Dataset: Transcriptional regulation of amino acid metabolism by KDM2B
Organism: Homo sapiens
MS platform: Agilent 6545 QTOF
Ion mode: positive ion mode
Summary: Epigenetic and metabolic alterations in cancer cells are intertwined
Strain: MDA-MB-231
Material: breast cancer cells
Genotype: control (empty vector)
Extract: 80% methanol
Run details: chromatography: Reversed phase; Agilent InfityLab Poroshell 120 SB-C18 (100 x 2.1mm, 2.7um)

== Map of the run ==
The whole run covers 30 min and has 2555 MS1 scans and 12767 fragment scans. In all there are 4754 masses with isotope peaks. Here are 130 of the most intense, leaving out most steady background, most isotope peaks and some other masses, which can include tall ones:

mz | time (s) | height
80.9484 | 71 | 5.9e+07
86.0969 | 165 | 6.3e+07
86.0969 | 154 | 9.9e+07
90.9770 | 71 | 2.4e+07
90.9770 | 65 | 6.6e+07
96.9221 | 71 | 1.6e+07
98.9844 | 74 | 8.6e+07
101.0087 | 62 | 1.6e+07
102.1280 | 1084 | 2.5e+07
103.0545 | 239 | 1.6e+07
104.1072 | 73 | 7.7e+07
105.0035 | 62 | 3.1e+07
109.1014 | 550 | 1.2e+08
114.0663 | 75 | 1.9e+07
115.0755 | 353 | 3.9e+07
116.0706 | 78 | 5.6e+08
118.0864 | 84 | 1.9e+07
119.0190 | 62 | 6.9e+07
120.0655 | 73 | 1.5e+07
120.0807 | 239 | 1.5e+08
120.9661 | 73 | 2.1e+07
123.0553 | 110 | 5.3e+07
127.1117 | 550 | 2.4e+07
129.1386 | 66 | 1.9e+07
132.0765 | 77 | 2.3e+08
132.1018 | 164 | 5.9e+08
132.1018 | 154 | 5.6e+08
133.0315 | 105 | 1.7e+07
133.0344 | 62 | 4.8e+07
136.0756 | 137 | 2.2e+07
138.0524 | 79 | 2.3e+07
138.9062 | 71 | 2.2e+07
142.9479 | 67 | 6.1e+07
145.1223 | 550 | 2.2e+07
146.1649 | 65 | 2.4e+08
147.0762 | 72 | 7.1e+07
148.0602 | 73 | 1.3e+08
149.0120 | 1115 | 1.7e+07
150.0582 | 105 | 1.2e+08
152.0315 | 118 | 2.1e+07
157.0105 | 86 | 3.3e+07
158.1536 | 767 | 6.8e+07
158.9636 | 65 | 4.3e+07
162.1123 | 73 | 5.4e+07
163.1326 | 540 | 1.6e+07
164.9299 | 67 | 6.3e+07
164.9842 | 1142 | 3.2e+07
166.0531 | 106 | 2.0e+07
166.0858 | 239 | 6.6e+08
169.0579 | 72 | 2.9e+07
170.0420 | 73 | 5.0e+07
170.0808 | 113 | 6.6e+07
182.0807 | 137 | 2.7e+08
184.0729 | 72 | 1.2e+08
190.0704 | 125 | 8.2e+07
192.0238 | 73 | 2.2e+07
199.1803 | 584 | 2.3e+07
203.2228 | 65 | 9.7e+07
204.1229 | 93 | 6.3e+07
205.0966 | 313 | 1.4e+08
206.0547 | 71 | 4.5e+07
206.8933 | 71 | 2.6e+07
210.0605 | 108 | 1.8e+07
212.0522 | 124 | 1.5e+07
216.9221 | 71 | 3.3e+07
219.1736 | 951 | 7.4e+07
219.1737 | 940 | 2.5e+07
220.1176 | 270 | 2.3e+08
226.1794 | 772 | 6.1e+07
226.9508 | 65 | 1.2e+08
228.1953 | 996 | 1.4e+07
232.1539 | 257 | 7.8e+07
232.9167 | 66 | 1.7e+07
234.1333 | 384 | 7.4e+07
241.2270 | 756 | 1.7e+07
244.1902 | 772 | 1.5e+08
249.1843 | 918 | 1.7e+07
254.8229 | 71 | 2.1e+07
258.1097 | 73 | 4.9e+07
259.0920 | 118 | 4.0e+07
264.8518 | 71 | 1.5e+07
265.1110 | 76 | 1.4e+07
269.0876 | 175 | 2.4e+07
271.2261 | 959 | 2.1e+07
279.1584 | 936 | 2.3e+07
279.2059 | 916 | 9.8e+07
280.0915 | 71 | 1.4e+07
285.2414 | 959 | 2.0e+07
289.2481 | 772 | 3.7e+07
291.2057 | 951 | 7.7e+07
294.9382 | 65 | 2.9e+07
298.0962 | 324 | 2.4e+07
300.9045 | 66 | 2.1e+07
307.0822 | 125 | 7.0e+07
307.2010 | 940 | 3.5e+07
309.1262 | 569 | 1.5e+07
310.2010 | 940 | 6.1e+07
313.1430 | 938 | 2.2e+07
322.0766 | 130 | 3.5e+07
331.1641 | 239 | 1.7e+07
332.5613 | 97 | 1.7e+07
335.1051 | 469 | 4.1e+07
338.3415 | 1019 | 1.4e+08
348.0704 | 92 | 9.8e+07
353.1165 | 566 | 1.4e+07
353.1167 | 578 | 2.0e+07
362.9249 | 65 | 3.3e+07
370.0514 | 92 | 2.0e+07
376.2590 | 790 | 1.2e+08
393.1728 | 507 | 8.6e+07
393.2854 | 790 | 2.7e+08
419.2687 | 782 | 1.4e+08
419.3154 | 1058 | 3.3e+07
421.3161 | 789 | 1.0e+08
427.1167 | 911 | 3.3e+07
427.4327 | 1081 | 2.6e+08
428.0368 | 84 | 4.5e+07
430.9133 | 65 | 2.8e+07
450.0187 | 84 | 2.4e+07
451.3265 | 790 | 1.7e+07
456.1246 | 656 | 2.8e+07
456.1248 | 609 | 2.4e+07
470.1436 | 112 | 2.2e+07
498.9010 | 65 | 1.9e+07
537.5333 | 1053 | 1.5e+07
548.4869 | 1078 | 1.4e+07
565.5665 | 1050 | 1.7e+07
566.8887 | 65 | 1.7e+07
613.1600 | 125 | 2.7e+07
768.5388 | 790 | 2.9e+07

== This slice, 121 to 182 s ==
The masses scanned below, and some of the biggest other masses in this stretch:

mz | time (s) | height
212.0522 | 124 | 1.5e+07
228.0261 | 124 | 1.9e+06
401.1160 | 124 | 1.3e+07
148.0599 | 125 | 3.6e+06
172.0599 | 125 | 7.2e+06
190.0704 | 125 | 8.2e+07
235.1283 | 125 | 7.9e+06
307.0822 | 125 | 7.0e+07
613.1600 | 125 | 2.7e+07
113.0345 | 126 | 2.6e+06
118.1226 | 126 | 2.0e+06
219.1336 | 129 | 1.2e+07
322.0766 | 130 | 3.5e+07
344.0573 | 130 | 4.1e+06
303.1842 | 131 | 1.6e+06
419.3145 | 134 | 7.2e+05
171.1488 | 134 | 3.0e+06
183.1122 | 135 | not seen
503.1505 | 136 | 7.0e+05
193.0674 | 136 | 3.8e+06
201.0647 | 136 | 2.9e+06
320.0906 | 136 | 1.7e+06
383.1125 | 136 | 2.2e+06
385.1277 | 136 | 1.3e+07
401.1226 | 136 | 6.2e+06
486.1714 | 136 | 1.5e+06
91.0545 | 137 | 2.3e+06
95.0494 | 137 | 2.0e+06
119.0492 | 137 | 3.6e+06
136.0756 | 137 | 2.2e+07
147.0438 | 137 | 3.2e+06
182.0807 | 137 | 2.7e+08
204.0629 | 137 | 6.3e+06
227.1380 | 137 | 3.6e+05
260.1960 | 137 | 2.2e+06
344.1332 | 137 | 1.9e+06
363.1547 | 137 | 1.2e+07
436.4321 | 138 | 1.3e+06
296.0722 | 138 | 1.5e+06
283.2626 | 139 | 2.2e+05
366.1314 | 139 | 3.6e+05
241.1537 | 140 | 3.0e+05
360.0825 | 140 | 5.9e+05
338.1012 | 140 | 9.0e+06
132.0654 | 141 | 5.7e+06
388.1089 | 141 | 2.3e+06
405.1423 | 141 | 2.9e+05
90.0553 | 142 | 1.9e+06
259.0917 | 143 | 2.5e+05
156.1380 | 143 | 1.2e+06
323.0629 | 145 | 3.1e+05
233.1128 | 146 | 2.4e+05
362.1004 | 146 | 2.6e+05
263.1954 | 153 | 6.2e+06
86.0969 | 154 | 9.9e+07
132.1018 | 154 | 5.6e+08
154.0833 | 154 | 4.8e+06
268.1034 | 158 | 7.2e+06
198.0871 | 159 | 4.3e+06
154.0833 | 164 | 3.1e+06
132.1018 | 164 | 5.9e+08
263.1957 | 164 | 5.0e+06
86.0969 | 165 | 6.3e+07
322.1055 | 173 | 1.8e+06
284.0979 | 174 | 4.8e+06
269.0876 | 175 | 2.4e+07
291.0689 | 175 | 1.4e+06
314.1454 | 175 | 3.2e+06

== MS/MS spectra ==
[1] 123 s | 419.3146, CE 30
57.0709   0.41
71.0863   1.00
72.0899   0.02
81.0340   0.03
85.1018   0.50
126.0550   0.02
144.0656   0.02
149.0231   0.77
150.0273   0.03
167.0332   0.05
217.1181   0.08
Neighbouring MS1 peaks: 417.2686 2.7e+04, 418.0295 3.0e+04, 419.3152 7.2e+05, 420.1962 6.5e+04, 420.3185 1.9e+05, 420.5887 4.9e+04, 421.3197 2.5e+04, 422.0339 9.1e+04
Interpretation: By mass alone: 85.1018 C6H13+, 71.0863 C5H11+. No confident formula. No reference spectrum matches.

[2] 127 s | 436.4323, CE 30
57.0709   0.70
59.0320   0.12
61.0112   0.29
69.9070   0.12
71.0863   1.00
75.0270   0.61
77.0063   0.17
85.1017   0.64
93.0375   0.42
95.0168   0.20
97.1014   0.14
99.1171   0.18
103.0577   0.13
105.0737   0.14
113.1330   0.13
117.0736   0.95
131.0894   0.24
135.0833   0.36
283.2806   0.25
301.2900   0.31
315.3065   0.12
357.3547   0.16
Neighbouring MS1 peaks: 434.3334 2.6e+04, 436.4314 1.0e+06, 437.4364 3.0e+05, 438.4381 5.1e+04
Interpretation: By mass alone: 113.1330 C8H17+, 99.1171 C7H15+, 97.1014 C7H13+, 85.1017 C6H13+, 71.0863 C5H11+. No confident formula. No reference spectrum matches.

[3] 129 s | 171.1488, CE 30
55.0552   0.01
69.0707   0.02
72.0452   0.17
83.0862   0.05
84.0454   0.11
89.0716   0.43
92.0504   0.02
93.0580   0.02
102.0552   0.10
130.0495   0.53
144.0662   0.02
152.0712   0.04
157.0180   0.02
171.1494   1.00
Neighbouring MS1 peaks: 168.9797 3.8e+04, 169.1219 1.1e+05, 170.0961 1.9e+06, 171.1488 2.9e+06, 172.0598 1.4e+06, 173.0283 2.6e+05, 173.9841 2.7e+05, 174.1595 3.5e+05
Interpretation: Ion C9H19N2O+, likely [M+H]+ of C9H18N2O; structure open. This scan alone may not settle the call. Confidence 0.87.
Ranked candidates for C9H18N2O [M+H]+:
  3-Cyclohexyl-1,1-dimethylurea, CN(C)C(=O)NC1CCCCC1 13%
  none of these 87%
Annotated peaks:
  72.0452 C3H6NO+ (C6H13N lost)
  83.0862 C6H11+ (C3H8N2O lost)
  84.0454 C4H6NO+ (C5H13N lost)
  89.0716 C3H9N2O+ (C6H10 lost)
  92.0504 C6H6N+
  171.1494 C9H19N2O+ precursor

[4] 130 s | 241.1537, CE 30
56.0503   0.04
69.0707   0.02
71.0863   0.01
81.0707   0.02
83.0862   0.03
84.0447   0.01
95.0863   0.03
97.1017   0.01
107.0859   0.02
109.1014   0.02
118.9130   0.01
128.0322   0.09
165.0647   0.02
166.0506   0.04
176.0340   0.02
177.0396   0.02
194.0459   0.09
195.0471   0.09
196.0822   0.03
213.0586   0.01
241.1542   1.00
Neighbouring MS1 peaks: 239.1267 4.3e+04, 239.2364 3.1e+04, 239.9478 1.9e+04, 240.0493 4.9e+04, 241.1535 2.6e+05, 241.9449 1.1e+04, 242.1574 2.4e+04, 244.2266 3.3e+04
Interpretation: Composition C12H21N2O3+; not identified further. This scan alone may not settle the call.

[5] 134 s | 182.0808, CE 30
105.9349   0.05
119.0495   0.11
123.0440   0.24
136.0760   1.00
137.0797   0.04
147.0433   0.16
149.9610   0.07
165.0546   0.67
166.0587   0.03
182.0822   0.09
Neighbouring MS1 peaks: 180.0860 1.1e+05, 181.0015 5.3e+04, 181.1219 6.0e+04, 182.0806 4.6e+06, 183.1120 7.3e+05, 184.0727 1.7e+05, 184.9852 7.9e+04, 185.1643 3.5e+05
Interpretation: Neutral formula C9H11NO3 ([M+H]+); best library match Tyrosine, SMILES NC(Cc1ccc(O)cc1)C(=O)O.
Annotated peaks:
  119.0495 C8H7O+ (CH5NO2 lost)
  123.0440 C7H7O2+ (C2H5NO lost)
  136.0760 C8H10NO+ (CH2O2 lost)
  165.0546 C9H9O3+ (NH3 lost)
  182.0822 C9H12NO3+ precursor

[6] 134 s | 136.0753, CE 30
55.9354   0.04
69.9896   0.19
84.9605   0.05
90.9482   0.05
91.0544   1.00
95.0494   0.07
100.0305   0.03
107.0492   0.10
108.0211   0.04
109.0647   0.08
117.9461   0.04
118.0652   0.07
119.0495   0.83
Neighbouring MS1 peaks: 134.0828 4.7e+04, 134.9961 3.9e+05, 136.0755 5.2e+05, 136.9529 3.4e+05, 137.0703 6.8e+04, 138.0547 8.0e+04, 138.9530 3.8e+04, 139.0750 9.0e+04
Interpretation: Comes out with scan 5, which has this ion among its fragments, so it may be a piece formed before the scan. Without that clue: Composition C8H10NO+; not identified further. May be an in-source fragment. Confidence 1.00.
Annotated peaks:
  91.0544 C7H7+ (CH3NO lost)
  95.0494 C6H7O+ (C2H3N lost)
  107.0492 C7H7O+ (CH3N lost)
  109.0647 C7H9O+ (HCN lost)
  118.0652 C8H8N+ (H2O lost)
  119.0495 C8H7O+ (NH3 lost)

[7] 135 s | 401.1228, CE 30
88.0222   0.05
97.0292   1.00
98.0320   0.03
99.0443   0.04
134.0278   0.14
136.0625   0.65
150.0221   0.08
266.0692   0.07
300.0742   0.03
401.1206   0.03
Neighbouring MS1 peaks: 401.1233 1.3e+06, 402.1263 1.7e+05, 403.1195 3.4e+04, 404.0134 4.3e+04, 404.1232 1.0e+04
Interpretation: Tentatively Nc1ncnc2c1ncn2C1OC(CS(=O)CCC(N)C(=O)O)C(O)C1O (C14H20N6O6S, [M+H]+). Confidence 0.64. Class: 5'-deoxyribonucleosides.
Ranked candidates for C14H20N6O6S [M+H]+:
  Nc1ncnc2c1ncn2C1OC(CS(=O)CCC(N)C(=O)O)C(O)C1O 64%
  none of these 36%
Annotated peaks:
  88.0222 C3H6NS+
  97.0292 C5H5O2+
  134.0278 C4H8NO2S+
  136.0625 C5H6N5+
  150.0221 C4H8NO3S+
  401.1206 C14H21N6O6S+ precursor

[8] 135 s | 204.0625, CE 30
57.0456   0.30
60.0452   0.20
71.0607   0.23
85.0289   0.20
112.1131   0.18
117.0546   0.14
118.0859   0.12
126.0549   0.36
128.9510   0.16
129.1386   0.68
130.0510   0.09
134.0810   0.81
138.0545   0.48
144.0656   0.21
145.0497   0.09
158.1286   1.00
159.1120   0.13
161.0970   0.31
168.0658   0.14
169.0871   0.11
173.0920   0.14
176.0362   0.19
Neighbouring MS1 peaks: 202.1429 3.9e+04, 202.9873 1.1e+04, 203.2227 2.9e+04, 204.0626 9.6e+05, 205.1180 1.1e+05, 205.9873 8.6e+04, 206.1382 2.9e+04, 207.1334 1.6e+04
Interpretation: Appears at about the same time as scan 5, and together they fit one molecule, C9H11NO3, as [M+H]+ there and [M+Na]+ here. So this ion is probably C9H11NNaO3+.

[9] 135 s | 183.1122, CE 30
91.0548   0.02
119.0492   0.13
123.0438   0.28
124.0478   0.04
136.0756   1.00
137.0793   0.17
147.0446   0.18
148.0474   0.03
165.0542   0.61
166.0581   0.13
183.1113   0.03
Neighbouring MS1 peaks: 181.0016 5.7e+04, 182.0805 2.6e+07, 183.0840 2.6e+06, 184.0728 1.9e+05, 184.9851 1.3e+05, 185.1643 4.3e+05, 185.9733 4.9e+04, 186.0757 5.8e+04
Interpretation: Tentative composition C9H15N2O2+. Confidence 0.51.
Annotated peaks:
  119.0492 C8H7O+
  123.0438 C7H7O2+ (C2H8N2 lost)
  136.0756 C8H10NO+ (CH5NO lost)
  183.1113 C9H15N2O2+ precursor

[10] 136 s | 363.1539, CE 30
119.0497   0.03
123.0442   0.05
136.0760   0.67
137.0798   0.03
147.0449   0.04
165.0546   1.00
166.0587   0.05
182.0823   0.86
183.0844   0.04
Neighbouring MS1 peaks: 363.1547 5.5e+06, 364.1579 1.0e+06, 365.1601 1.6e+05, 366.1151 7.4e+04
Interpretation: Elutes with scan 5, and the two masses fit one molecule, C9H11NO3, as [M+H]+ there and [2M+H]+ here. That would make the ion C18H23N2O6+.
Annotated peaks:
  123.0442 C7H7O2+
  136.0760 C8H10NO+
  147.0449 C9H7O2+
  165.0546 C9H9O3+
  182.0823 C9H12NO3+

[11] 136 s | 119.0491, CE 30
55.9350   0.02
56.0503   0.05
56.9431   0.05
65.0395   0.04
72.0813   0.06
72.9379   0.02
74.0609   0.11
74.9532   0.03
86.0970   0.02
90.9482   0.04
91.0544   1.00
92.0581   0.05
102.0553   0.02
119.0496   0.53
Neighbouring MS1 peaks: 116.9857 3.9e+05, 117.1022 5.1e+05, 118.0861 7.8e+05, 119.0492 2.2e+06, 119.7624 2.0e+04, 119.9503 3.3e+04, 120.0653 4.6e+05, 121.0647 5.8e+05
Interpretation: Elutes with scan 5, whose fragments include this mass, so it may be a piece formed before the scan. From this scan alone: Tentative composition C8H7O+. Confidence 0.68.
Annotated peaks:
  91.0544 C7H7+ (CO lost)
  119.0496 C8H7O+ precursor

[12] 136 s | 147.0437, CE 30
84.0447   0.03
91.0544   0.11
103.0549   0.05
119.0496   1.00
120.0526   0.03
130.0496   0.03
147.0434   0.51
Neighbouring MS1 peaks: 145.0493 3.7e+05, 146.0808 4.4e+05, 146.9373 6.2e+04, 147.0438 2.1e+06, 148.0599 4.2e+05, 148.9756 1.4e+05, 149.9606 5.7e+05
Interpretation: Composition C9H7O2+; not identified further. May be an in-source fragment. Confidence 1.00.
Annotated peaks:
  91.0544 C7H7+ (C2O2 lost)
  103.0549 C8H7+ (CO2 lost)
  119.0496 C8H7O+ (CO lost)
  147.0434 C9H7O2+ precursor

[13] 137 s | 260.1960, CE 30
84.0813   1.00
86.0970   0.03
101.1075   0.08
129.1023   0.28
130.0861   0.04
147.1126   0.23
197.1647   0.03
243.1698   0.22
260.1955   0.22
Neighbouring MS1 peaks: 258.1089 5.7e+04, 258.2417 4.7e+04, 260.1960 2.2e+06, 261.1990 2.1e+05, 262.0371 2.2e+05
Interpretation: Neutral formula C12H25N3O3 ([M+H]+); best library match H-Lys-Leu-OH, SMILES CC(C)CC(NC(=O)C(N)CCCCN)C(=O)O. The isomer Lysyl-Isoleucine (CCC(C)C(NC(=O)C(N)CCCCN)C(=O)O) fits about as well.
Annotated peaks:
  84.0813 C5H10N+
  86.0970 C5H12N+
  101.1075 C5H13N2+
  129.1023 C6H13N2O+
  130.0861 C6H12NO2+
  147.1126 C6H15N2O2+
  197.1647 C11H21N2O+ (CH5NO2 lost)
  260.1955 C12H26N3O3+ precursor

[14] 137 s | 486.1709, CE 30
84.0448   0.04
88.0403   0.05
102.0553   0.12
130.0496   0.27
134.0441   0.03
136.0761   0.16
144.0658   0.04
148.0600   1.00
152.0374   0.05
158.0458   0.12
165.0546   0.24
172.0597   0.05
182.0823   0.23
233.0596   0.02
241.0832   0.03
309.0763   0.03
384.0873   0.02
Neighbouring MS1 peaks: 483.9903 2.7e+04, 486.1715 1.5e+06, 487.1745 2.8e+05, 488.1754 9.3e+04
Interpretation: By mass alone: 158.0458 C6H8NO4+, 136.0761 C8H10NO+, 102.0553 C4H8NO2+. No confident formula. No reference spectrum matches.

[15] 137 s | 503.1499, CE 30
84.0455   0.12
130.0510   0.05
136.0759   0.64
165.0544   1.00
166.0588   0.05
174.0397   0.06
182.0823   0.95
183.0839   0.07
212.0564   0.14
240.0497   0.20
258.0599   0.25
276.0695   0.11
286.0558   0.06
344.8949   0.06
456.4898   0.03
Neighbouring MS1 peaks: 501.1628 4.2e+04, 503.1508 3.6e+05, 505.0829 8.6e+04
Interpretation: Tentative composition C20H27N2O13+. Confidence 0.58.
Ranked candidates for C20H26N2O13 [M+H]+:
  O=C(O)CCC(NC(=O)C(O)C(O)C(O)C(O)C(=O)O)C(=O)NC(Cc1ccc(O)cc1)C(=O)O (in silico) 13%
  none of these 87%
Annotated peaks:
  84.0455 C4H6NO+
  130.0510 C5H8NO3+
  136.0759 C8H10NO+
  165.0544 C9H9O3+
  174.0397 C6H8NO5+
  182.0823 C9H12NO3+
  212.0564 C9H10NO5+
  286.0558 C11H12NO8+

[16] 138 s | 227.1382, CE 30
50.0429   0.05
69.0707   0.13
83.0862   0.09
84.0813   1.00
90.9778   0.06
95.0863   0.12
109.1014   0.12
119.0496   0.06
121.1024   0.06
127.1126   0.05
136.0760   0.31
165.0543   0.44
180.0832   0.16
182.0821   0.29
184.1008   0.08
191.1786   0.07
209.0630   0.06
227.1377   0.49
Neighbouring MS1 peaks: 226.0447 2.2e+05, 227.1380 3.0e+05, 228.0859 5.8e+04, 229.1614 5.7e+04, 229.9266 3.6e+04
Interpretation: Ion C11H19N2O3+, likely [M+H]+ of C11H18N2O3; structure open. Confidence 0.94.
Annotated peaks:
  69.0707 C5H9+
  83.0862 C6H11+
  84.0813 C5H10N+
  95.0863 C7H11+
  109.1014 C8H13+
  119.0496 C8H7O+
  121.1024 C9H13+
  127.1126 C8H15O+
  136.0760 C8H10NO+ (C3H9NO2 lost)
  182.0821 C9H12NO3+ (C2H7N lost)
  227.1377 C11H19N2O3+ precursor

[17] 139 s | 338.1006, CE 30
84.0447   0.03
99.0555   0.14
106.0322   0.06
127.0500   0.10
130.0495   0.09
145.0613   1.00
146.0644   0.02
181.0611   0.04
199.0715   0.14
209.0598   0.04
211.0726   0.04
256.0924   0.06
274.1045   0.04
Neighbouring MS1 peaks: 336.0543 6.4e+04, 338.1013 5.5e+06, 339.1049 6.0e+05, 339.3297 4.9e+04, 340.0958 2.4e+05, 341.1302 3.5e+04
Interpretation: Ion C11H20N3O7S+, likely [M+H]+ of C11H19N3O7S; structure open. Confidence 1.00.
Annotated peaks:
  99.0555 C4H7N2O+
  106.0322 C3H8NOS+
  127.0500 C5H7N2O2+
  130.0495 C5H8NO3+
  145.0613 C5H9N2O3+
  199.0715 C8H11N2O4+

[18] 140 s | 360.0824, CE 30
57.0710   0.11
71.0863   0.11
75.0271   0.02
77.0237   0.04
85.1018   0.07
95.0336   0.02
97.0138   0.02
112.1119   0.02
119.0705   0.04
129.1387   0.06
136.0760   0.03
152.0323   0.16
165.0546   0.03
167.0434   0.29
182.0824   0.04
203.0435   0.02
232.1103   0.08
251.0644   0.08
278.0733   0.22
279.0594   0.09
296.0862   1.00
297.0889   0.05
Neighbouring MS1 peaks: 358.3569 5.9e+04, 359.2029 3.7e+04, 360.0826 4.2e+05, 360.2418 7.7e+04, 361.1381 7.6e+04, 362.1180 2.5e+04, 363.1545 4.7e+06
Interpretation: Elutes with scan 17, and together they fit one molecule, C11H19N3O7S, as [M+H]+ there and [M+Na]+ here. That would make the ion C11H19N3NaO7S+.
Ranked candidates for C11H19N3O7S [M+Na]+:
  CS(=O)CC(NC(=O)CCC(N)C(=O)O)C(=O)NCC(=O)O 16%
  none of these 84%
Annotated peaks:
  57.0710 C4H9+
  71.0863 C5H11+
  85.1018 C6H13+
  119.0705 C5H11O3+
  129.1387 C7H17N2+
  152.0323 C5H7NNaO3+
  167.0434 C5H8N2NaO3+
  251.0644 C9H12N2NaO5+
  296.0862 C10H15N3NaO6+ (CH4OS lost)

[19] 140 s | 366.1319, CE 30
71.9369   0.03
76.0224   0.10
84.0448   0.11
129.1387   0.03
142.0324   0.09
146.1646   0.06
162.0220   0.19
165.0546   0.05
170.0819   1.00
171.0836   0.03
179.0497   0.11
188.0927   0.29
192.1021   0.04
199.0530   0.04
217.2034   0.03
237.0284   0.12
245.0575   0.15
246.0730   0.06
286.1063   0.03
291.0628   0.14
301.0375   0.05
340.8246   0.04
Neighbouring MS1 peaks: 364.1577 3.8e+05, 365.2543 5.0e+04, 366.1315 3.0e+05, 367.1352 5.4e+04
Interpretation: [M+H]+ of C13H23N3O7S; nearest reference O=C(NCC(=O)O)C(CS)NC(=O)CCC(NCC(C)O)C(=O)O, or a close isomer. Could also be CC(CO)NC(CCC(=O)NC(CS)C(=O)NCC(=O)O)C(=O)O.
Annotated peaks:
  76.0224 C2H6NS+
  84.0448 C4H6NO+
  142.0324 C6H8NOS+
  162.0220 C5H8NO3S+
  170.0819 C8H12NO3+
  188.0927 C8H14NO4+

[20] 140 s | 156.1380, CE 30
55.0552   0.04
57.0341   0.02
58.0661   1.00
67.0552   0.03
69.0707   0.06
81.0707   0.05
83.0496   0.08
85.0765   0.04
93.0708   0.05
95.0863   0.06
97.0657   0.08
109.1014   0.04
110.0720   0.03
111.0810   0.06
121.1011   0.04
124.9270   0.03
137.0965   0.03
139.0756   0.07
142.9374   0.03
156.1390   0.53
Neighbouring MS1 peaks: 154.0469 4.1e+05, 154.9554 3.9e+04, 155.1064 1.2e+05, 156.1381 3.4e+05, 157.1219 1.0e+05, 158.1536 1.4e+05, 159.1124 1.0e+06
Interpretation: Composition C9H18NO+; not identified further. Confidence 1.00.
Ranked candidates for C9H17NO [M+H]+:
  Triacetonamine, CC1(C)CC(=O)CC(C)(C)N1 36%
  none of these 64%
Annotated peaks:
  58.0661 C3H8N+ (C6H10O lost)
  69.0707 C5H9+ (C4H9NO lost)
  81.0707 C6H9+ (C3H9NO lost)
  83.0496 C5H7O+ (C4H11N lost)
  93.0708 C7H9+
  95.0863 C7H11+ (C2H7NO lost)
  97.0657 C6H9O+ (C3H9N lost)
  109.1014 C8H13+ (CH5NO lost)
  111.0810 C7H11O+ (C2H7N lost)
  156.1390 C9H18NO+ precursor

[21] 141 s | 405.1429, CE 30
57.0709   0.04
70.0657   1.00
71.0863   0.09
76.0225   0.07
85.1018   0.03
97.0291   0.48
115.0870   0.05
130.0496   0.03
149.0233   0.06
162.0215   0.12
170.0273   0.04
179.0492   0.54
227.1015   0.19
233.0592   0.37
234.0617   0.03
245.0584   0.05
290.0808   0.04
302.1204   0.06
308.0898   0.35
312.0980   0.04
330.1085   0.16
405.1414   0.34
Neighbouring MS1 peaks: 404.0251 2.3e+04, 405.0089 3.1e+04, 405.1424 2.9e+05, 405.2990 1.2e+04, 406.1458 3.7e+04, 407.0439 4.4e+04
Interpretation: Ion C15H25N4O7S+, likely [M+H]+ of C15H24N4O7S; structure open. Confidence 0.97. Class: Carboxylic acids and derivatives.
Ranked candidates for C15H24N4O7S [M+H]+:
  O=C(O)CNC(=O)C(CS)NC(=O)CCC(NC(=O)C1CCCN1)C(=O)O (in silico) 22%
  none of these 78%
Annotated peaks:
  70.0657 C4H8N+
  71.0863 C5H11+
  76.0225 C2H6NS+
  97.0291 C5H5O2+
  115.0870 C5H11N2O+
  149.0233 C8H5O3+
  170.0273 C7H8NO2S+
  233.0592 C8H13N2O4S+
  290.0808 C10H16N3O5S+
  308.0898 C13H14N3O6+
  405.1414 C15H25N4O7S+ precursor

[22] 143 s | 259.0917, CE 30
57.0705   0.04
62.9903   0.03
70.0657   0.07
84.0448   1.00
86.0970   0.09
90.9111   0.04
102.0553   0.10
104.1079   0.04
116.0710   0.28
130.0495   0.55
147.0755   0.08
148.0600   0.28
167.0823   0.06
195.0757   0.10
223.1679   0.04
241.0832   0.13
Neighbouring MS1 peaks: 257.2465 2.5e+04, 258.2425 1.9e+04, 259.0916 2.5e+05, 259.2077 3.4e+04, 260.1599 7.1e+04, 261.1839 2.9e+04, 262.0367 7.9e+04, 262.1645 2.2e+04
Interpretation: Composition C10H15N2O6+; not identified further. Confidence 1.00. Class: Carboxylic acids and derivatives.
Annotated peaks:
  70.0657 C4H8N+
  84.0448 C4H6NO+
  86.0970 C5H12N+
  102.0553 C4H8NO2+
  116.0710 C5H10NO2+
  130.0495 C5H8NO3+
  167.0823 C8H11N2O2+ (C2H4O4 lost)
  241.0832 C10H13N2O5+ (H2O lost)

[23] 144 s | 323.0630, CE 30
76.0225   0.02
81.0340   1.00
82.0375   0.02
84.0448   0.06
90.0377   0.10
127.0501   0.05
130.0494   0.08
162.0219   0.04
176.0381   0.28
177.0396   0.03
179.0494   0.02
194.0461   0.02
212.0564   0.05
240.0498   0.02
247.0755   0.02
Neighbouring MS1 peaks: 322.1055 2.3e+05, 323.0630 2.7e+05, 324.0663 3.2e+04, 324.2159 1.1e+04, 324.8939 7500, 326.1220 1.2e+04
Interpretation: [M+H]+ of C10H15N2O8P; a weak lead is Thymidine 5'-monophosphate, Cc1cn(C2CC(O)C(COP(=O)(O)O)O2)c(=O)nc1O or something close to it. Confidence 0.52.
Ranked candidates for C10H15N2O8P [M+H]+:
  Thymidine 5'-monophosphate, Cc1cn(C2CC(O)C(COP(=O)(O)O)O2)c(=O)nc1O 17%
  none of these 83%
Annotated peaks:
  81.0340 C5H5O+
  84.0448 C4H6NO+
  127.0501 C5H7N2O2+
  130.0494 C5H8NO3+
  212.0564 C9H10NO5+

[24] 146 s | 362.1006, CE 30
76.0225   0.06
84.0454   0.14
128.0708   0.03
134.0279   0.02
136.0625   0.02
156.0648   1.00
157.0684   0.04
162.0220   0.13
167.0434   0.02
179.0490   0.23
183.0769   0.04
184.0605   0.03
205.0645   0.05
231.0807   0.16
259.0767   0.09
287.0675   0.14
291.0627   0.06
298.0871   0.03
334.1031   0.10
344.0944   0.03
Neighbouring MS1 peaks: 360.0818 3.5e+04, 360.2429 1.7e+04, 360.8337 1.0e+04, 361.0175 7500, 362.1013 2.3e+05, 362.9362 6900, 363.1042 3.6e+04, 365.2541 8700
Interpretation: Ion C13H20N3O7S+, likely [M+H]+ of C13H19N3O7S; structure open.

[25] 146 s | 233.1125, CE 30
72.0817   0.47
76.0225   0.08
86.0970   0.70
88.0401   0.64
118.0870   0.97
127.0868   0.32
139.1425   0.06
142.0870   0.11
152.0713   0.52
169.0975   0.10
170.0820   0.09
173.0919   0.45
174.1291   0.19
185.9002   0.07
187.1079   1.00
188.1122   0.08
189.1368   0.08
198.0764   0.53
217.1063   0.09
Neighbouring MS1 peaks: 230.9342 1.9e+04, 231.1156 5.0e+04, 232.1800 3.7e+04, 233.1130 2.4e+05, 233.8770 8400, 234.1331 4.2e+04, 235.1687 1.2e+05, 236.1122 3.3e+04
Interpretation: Level 3: related to the [M+H]+ ion of aspartylleucine, CC(C)CC(NC(=O)C(N)CC(=O)O)C(=O)O, with -CH2 (-14.0157 Da). (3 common, 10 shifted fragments) Likely C9H16N2O5, observed as [M+H]+. The formula is firmer than the structure.
Annotated peaks:
  72.0817 C4H10N+
  86.0970 C5H12N+
  88.0401 C3H6NO2+
  118.0870 C5H12NO2+
  127.0868 C6H11N2O+
  142.0870 C7H12NO2+ (C2H5NO3 lost)
  152.0713 C8H10NO2+
  169.0975 C8H13N2O2+ (CH2O2 + H2O lost)
  170.0820 C8H12NO3+ (CH5NO2 lost)
  173.0919 C7H13N2O3+ (C2H4O2 lost)
  187.1079 C8H15N2O3+ (CH2O2 lost)
  198.0764 C9H12NO4+ (H2O + NH3 lost)

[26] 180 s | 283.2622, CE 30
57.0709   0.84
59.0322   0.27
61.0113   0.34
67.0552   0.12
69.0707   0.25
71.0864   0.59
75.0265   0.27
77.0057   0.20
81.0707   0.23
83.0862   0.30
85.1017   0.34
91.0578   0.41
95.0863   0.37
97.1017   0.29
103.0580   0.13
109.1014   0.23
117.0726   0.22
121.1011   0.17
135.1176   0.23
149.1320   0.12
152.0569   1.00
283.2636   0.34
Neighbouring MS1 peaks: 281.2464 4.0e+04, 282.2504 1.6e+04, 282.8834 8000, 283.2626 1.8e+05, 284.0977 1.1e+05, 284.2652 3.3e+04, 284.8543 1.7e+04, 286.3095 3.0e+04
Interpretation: Composition C18H35O2+; not identified further. Confidence 0.99.
Annotated peaks:
  57.0709 C4H9+
  67.0552 C5H7+
  69.0707 C5H9+
  71.0864 C5H11+
  81.0707 C6H9+
  83.0862 C6H11+
  85.1017 C6H13+
  95.0863 C7H11+
  97.1017 C7H13+
  109.1014 C8H13+
  121.1011 C9H13+
  135.1176 C10H15+
  149.1320 C11H17+
  283.2636 C18H35O2+ precursor

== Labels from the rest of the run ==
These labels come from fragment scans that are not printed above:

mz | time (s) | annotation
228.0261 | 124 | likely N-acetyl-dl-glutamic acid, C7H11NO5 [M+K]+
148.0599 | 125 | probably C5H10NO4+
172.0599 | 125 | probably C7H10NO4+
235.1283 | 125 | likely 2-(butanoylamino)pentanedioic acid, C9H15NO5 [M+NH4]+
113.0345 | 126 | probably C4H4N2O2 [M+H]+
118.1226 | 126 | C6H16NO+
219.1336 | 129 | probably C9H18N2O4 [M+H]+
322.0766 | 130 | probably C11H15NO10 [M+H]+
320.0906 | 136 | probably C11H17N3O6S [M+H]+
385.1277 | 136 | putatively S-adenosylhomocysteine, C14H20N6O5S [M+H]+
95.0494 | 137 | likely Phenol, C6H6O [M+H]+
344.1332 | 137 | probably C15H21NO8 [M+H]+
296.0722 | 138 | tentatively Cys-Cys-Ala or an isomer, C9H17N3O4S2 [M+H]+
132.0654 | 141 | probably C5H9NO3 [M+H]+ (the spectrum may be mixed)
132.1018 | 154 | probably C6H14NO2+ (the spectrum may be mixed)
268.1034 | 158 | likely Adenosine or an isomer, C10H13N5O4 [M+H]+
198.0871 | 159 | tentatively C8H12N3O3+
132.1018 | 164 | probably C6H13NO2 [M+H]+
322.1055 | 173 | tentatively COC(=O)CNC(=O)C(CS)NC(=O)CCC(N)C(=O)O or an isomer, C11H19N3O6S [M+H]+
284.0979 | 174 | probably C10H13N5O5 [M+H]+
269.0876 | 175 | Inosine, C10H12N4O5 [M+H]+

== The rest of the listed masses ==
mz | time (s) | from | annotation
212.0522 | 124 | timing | probably [M+Na]+ of the molecule that gives 228.0261 (likely N-acetyl-dl-glutamic acid)
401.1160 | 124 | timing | probably [2M+Na]+ of the molecule that gives 228.0261 (likely N-acetyl-dl-glutamic acid)
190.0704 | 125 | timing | probably [M+H]+ of the molecule that gives 228.0261 (likely N-acetyl-dl-glutamic acid)
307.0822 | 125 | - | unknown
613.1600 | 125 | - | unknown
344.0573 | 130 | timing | probably [M+Na]+ of the molecule that gives 322.0766 (C11H15NO10)
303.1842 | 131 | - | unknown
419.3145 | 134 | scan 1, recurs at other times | unknown (perhaps background, or a peak's tail)
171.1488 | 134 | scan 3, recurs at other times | probably C9H18N2O [M+H]+ (perhaps background, or a peak's tail)
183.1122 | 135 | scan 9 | tentatively C9H15N2O2+ (not in the survey scan, so doubtful)
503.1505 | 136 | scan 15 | tentatively C20H27N2O13+
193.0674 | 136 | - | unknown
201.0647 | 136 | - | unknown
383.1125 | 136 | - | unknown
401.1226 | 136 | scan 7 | tentatively Nc1ncnc2c1ncn2C1OC(CS(=O)CCC(N)C(=O)O)C(O)C1O, C14H20N6O6S [M+H]+
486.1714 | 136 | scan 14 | unknown
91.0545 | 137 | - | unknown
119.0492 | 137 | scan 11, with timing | C8H7O+, probably an in-source fragment of the molecule that gives 182.0807 (putatively Tyrosine)
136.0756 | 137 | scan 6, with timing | C8H10NO+, probably an in-source fragment of the molecule that gives 182.0807 (putatively Tyrosine)
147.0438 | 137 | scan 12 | C9H7O2+
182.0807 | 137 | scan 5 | putatively Tyrosine, C9H11NO3 [M+H]+
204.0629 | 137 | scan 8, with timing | probably [M+Na]+ of the molecule that gives 182.0807 (putatively Tyrosine)
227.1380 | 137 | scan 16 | probably C11H18N2O3 [M+H]+
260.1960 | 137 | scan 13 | putatively H-Lys-Leu-OH or an isomer, C12H25N3O3 [M+H]+
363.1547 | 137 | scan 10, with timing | probably [2M+H]+ of the molecule that gives 182.0807 (putatively Tyrosine)
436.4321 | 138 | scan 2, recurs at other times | unknown (perhaps background, or a peak's tail)
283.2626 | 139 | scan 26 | C18H35O2+
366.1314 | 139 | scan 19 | tentatively CC(O)CNC(CCC(=O)NC(CS)C(=O)NCC(=O)O)C(=O)O or an isomer, C13H23N3O7S [M+H]+
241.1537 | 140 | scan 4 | probably C12H21N2O3+
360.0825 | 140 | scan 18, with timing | probably [M+Na]+ of the molecule that gives 338.1012 (C11H19N3O7S)
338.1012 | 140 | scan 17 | probably C11H19N3O7S [M+H]+
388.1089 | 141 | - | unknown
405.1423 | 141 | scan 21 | probably C15H24N4O7S [M+H]+
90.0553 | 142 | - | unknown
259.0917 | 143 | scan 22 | C10H15N2O6+
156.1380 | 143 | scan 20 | C9H18NO+
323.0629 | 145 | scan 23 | tentatively Thymidine 5'-monophosphate or an isomer, C10H15N2O8P [M+H]+
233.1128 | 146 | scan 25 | probably C9H16N2O5 [M+H]+
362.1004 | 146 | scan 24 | probably C13H19N3O7S [M+H]+
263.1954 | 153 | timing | probably [2M+H]+ of the molecule that gives 132.1018 (C6H13NO2)
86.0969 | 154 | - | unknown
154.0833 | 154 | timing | probably [M+Na]+ of the molecule that gives 132.1018 (C6H13NO2)
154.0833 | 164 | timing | probably [M+Na]+ of the molecule that gives 132.1018 (C6H13NO2)
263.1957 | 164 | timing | probably [2M+H]+ of the molecule that gives 132.1018 (C6H13NO2)
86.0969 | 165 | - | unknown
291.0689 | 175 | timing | probably [M+Na]+ of the molecule that gives 269.0876 (Inosine)
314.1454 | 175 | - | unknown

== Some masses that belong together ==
- At 124 s, 4 masses probably come from one molecule, likely N-acetyl-dl-glutamic acid (C7H11NO5): 228.0261 [M+K]+, 190.0704 [M+H]+, 212.0522 [M+Na]+ and 401.1160 [2M+Na]+.
- At 130 s, 2 masses probably come from one molecule, C11H15NO10: 322.0766 [M+H]+ and 344.0573 [M+Na]+.
- At 137 s, 5 masses probably come from one molecule, putatively Tyrosine (C9H11NO3): 182.0807 [M+H]+, 204.0629 [M+Na]+, 363.1547 [2M+H]+, 119.0492 fragment and 136.0756 fragment.
- At 140 s, 2 masses probably come from one molecule, C11H19N3O7S: 338.1012 [M+H]+ and 360.0825 [M+Na]+.
- At 154 s, 3 masses probably come from one molecule, C6H13NO2: 132.1018 [M+H]+, 154.0833 [M+Na]+ and 263.1954 [2M+H]+.
- At 164 s, 3 masses probably come from one molecule, C6H13NO2: 132.1018 [M+H]+, 154.0833 [M+Na]+ and 263.1957 [2M+H]+.
- At 175 s, 2 masses probably come from one molecule, Inosine (C10H12N4O5): 269.0876 [M+H]+ and 291.0689 [M+Na]+.